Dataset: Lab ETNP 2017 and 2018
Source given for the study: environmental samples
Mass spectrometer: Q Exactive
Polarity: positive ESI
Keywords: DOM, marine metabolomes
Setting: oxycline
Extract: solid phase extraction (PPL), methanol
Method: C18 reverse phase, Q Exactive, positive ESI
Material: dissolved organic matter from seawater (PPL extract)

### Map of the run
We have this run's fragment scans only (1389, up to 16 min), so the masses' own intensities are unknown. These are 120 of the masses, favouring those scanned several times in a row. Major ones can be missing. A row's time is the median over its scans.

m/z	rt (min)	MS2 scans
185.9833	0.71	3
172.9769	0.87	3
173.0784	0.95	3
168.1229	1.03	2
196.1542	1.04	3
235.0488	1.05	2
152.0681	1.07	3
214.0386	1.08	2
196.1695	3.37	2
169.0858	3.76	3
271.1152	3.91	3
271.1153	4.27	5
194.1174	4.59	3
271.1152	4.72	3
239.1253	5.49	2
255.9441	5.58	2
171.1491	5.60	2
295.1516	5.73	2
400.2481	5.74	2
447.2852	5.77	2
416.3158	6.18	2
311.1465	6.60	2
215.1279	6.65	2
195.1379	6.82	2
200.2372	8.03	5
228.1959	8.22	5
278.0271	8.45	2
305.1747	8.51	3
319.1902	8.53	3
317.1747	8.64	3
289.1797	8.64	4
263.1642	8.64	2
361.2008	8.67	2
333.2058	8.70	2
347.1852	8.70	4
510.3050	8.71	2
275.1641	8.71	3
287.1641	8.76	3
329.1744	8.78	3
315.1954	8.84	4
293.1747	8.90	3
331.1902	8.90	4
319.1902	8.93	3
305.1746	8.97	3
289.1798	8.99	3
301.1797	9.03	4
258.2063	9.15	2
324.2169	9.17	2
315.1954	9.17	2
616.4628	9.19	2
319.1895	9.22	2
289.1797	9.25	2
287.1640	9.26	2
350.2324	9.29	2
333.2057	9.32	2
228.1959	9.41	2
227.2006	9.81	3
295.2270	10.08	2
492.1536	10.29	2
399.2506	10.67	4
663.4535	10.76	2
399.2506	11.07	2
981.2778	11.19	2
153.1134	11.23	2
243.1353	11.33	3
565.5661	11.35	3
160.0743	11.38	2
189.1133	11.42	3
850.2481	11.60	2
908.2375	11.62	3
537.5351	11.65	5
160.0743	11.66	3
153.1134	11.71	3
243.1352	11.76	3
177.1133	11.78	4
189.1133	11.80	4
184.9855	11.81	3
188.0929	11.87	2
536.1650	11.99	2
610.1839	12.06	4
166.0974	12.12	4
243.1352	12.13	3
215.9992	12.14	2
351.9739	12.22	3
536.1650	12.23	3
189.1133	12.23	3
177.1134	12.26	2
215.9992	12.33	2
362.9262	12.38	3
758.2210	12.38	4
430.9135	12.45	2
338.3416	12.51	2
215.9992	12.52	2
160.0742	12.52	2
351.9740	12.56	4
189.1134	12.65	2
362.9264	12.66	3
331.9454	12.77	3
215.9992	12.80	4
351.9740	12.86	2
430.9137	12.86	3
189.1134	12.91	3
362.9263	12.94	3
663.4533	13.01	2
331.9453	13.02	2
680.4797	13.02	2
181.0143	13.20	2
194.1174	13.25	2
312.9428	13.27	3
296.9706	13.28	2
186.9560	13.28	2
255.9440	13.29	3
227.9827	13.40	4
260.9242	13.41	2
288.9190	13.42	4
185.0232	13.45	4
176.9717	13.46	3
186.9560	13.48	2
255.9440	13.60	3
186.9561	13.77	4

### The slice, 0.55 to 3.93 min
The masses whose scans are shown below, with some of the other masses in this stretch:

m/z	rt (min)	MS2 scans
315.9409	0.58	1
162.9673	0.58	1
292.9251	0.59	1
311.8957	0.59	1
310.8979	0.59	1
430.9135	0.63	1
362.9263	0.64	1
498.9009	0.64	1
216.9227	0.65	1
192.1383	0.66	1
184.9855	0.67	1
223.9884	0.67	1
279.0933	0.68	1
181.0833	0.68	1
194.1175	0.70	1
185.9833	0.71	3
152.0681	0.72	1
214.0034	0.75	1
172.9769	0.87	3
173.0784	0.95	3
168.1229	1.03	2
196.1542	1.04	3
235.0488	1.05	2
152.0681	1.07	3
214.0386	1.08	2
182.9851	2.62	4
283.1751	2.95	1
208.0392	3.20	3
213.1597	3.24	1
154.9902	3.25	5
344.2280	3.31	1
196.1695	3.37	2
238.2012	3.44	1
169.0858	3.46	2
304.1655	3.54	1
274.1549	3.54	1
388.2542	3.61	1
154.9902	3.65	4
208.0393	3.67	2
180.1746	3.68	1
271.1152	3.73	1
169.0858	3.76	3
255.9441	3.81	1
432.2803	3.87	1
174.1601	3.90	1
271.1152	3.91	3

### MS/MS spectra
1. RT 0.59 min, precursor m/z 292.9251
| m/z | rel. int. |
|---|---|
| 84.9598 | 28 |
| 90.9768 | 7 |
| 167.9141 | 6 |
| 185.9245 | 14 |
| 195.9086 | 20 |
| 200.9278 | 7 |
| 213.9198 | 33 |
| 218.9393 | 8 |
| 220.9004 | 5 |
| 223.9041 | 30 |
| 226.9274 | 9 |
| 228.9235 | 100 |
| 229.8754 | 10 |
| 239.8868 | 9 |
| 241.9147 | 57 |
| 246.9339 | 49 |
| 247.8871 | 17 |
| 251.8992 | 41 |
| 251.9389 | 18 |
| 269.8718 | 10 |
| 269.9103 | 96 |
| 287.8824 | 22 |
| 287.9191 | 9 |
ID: Reads as inorganic or metal-containing ion.

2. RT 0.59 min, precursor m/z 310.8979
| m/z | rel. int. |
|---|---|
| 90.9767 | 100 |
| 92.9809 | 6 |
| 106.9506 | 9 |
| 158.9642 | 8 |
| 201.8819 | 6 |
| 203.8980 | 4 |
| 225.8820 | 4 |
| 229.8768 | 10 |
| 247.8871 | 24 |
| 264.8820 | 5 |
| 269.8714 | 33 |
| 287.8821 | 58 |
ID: Reads as inorganic or metal-containing ion.

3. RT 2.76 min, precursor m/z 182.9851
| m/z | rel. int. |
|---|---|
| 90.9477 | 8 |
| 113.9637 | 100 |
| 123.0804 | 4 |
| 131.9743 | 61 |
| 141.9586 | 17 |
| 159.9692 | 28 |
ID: Reads as inorganic or metal-containing ion.

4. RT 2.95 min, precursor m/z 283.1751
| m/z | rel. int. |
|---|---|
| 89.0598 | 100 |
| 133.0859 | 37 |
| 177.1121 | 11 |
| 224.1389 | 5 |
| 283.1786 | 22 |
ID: Likely Hexaethylene glycol, OCCOCCOCCOCCOCCOCCO (C12H26O7, [M+H]+). Class: Organooxygen compounds.
Possible structures for C12H26O7 [M+H]+ (probability): Hexaethylene glycol, OCCOCCOCCOCCOCCOCCO (0.82) | not listed (0.18)
Assigned peaks: 283.1786: C12H27O7+ precursor | 177.1121: C8H17O4+ (piece *CCOCCOCCOCCO) | 133.0859: C6H13O3+ (piece *CCOCCOCCO) | 89.0598: C4H9O2+ (piece *CCOCCO)

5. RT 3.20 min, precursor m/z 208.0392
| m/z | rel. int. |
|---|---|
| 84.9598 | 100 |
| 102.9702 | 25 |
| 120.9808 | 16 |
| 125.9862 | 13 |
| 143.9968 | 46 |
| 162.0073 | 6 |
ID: Probably not a sample metabolite as such: calcium adduct ion, CaC7H10N3O2+.

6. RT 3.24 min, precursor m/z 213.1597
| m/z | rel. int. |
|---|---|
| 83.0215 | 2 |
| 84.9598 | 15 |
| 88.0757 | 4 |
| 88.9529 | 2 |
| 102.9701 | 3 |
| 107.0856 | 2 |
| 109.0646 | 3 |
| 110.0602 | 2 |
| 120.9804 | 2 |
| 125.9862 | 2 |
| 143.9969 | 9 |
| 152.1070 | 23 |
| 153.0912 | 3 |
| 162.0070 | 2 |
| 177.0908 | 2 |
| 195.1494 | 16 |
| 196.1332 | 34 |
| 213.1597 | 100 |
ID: Ion formula C11H21N2O2+; adduct and structure open.
Assigned peaks: 213.1597: C11H21N2O2+ precursor | 196.1332: C11H18NO2+ loss of NH3 | 195.1494: C11H19N2O+ loss of H2O | 153.0912: C9H13O2+ loss of C2H8N2 | 152.1070: C9H14NO+ loss of C2H7NO | 110.0602: C6H8NO+ | 109.0646: C7H9O+ | 107.0856: C8H11+ | 88.0757: C4H10NO+

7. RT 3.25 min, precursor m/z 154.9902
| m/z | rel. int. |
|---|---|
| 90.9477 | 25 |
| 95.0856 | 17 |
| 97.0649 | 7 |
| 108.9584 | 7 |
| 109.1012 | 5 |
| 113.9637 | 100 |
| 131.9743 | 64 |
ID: Probably not a sample metabolite as such: iron adduct ion, FeC4H7N2O+.

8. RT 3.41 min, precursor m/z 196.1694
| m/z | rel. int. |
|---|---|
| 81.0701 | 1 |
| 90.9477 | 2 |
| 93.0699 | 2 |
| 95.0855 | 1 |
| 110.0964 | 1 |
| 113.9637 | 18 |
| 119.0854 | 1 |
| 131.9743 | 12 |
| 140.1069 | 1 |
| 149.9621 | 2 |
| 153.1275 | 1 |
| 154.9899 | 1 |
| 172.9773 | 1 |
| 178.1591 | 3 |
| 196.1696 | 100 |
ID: Best ion formula, uncertain: C12H22NO+.

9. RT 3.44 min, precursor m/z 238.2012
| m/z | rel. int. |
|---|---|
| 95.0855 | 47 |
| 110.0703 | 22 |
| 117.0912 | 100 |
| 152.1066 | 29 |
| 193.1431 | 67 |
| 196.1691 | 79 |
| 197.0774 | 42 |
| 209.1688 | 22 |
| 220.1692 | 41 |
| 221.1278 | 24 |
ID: Best ion formula, uncertain: C11H28NO4+. A better scan would help confirm this.

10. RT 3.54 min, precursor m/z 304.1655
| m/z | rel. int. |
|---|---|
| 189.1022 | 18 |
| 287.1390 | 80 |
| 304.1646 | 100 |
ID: Ion formula C16H22N3O3+; adduct and structure open.
Assigned peaks: 304.1646: C16H22N3O3+ precursor | 287.1390: C16H19N2O3+ loss of NH3 | 189.1022: C11H13N2O+

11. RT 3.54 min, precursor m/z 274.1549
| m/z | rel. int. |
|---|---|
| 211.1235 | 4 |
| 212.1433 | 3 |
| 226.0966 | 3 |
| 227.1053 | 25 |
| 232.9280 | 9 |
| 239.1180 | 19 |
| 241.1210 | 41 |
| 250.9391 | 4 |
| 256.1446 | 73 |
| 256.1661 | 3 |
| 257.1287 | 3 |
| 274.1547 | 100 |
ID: C15H20N3O2+; most likely C15H19N3O2 as [M+H]+. No structure assigned.
Assigned peaks: 274.1547: C15H20N3O2+ precursor | 257.1287: C15H17N2O2+ loss of NH3 | 256.1446: C15H18N3O+ loss of H2O | 241.1210: C14H15N3O+• | 239.1180: C15H15N2O+ loss of H2O + NH3 | 227.1053: C13H13N3O+• | 226.0966: C13H12N3O+ | 211.1235: C14H15N2+ loss of CH5NO2

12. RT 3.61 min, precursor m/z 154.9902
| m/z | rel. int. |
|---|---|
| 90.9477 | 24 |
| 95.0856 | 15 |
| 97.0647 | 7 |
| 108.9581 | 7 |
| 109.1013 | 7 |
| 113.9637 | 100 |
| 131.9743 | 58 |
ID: Probably not a sample metabolite as such: iron adduct ion, FeC4H7N2O+.

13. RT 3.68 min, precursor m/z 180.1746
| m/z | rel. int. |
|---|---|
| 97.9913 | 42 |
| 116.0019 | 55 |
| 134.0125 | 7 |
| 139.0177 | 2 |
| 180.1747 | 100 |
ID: Best ion formula, uncertain: C12H22N+. The call may need more than this one scan.

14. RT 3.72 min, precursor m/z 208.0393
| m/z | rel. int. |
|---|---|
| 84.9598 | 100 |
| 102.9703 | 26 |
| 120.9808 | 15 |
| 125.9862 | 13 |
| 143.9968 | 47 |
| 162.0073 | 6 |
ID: Probably not a sample metabolite as such: calcium adduct ion, CaC7H10N3O2+.

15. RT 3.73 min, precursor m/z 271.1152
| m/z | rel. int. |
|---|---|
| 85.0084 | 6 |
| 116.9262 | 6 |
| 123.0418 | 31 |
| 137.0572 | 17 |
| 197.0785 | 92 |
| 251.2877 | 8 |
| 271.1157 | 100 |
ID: Best ion formula, uncertain: C11H20NaO6+.
Assigned peaks: 271.1157: C11H20NaO6+ precursor | 197.0785: C8H14NaO4+ loss of C3H6O2 | 137.0572: C6H10NaO2+ | 123.0418: C5H8NaO2+

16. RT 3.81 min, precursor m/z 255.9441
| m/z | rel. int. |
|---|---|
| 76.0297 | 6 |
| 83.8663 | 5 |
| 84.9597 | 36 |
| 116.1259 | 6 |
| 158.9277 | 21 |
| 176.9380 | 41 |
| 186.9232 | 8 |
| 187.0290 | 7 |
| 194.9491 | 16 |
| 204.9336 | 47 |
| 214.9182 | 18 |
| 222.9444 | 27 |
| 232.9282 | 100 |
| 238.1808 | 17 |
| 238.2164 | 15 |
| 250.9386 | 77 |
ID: Reads as inorganic or metal-containing ion.

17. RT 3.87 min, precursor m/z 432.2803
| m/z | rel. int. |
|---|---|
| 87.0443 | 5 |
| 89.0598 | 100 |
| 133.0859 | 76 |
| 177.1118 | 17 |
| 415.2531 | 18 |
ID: Likely Nonaethylene glycol, OCCOCCOCCOCCOCCOCCOCCOCCOCCO (C18H38O10, [M+NH4]+). Class: Organooxygen compounds.
Possible structures for C18H38O10 [M+NH4]+ (probability): Nonaethylene glycol, OCCOCCOCCOCCOCCOCCOCCOCCOCCO (0.88) | not listed (0.12)
Assigned peaks: 415.2531: C18H39O10+ loss of NH3 | 177.1118: C8H17O4+ (piece *CCOCCOCCOCCO) | 133.0859: C6H13O3+ (piece *CCOCCOCCO) | 89.0598: C4H9O2+ (piece *CCOCCO) | 87.0443: C4H7O2+

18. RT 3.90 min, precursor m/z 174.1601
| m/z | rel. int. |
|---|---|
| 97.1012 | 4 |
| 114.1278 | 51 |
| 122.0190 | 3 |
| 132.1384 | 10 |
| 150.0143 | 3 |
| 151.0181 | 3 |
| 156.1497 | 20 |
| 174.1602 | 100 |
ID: C8H20N3O+; most likely C8H19N3O as [M+H]+. No structure assigned.
Possible structures for C8H19N3O [M+H]+ (probability): 2-(6-hydroxyheptyl)guanidine, CC(O)CCCCCN=C(N)N (0.09) | 2-(3-hydroxyheptyl)guanidine, CCCCC(O)CCN=C(N)N (0.08) | not listed (0.83)
Assigned peaks: 174.1602: C8H20N3O+ precursor | 156.1497: C8H18N3+ loss of H2O | 132.1384: C7H18NO+ loss of CH2N2 | 114.1278: C7H16N+ loss of CH4N2O | 97.1012: C7H13+ loss of CH7N3O

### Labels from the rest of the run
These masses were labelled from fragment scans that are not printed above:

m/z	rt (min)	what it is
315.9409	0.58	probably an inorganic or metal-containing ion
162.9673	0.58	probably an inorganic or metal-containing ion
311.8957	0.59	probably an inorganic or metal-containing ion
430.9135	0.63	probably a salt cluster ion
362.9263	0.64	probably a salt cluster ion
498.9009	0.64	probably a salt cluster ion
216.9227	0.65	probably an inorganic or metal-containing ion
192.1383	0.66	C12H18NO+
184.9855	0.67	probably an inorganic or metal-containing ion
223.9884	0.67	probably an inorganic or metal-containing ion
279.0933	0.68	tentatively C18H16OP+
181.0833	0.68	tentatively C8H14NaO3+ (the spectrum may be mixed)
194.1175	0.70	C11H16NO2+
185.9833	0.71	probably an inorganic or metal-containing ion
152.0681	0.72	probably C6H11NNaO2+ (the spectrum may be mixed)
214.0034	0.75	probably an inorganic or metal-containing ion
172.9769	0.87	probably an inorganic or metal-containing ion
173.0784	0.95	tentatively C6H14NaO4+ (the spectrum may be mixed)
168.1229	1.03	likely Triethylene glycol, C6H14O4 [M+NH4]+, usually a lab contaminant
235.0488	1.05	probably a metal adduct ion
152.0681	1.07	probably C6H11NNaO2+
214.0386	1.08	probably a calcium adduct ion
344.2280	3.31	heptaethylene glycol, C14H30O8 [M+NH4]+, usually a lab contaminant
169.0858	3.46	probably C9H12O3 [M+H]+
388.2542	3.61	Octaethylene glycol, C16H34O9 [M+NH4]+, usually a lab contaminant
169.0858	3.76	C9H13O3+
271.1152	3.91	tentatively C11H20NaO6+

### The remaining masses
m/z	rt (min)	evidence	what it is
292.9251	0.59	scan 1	probably an inorganic or metal-containing ion
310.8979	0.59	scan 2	probably an inorganic or metal-containing ion
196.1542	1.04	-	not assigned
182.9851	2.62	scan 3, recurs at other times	probably an inorganic or metal-containing ion (perhaps background, or a peak's tail)
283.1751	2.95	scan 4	likely Hexaethylene glycol, C12H26O7 [M+H]+, usually a lab contaminant
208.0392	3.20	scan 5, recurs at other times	probably a calcium adduct ion (perhaps background, or a peak's tail)
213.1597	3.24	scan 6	C11H21N2O2+
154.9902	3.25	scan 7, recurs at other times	probably an iron adduct ion (perhaps background, or a peak's tail)
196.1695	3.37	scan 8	tentatively C12H22NO+
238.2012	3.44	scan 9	tentatively C11H28NO4+
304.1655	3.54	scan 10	C16H22N3O3+
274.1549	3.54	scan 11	probably C15H19N3O2 [M+H]+
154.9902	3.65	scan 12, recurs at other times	probably an iron adduct ion (perhaps background, or a peak's tail)
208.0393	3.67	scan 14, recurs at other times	probably a calcium adduct ion (perhaps background, or a peak's tail)
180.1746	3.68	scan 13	tentatively C12H22N+
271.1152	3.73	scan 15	tentatively C11H20NaO6+
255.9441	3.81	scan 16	probably an inorganic or metal-containing ion
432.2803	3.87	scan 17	likely Nonaethylene glycol, C18H38O10 [M+NH4]+, usually a lab contaminant
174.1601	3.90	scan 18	probably C8H19N3O [M+H]+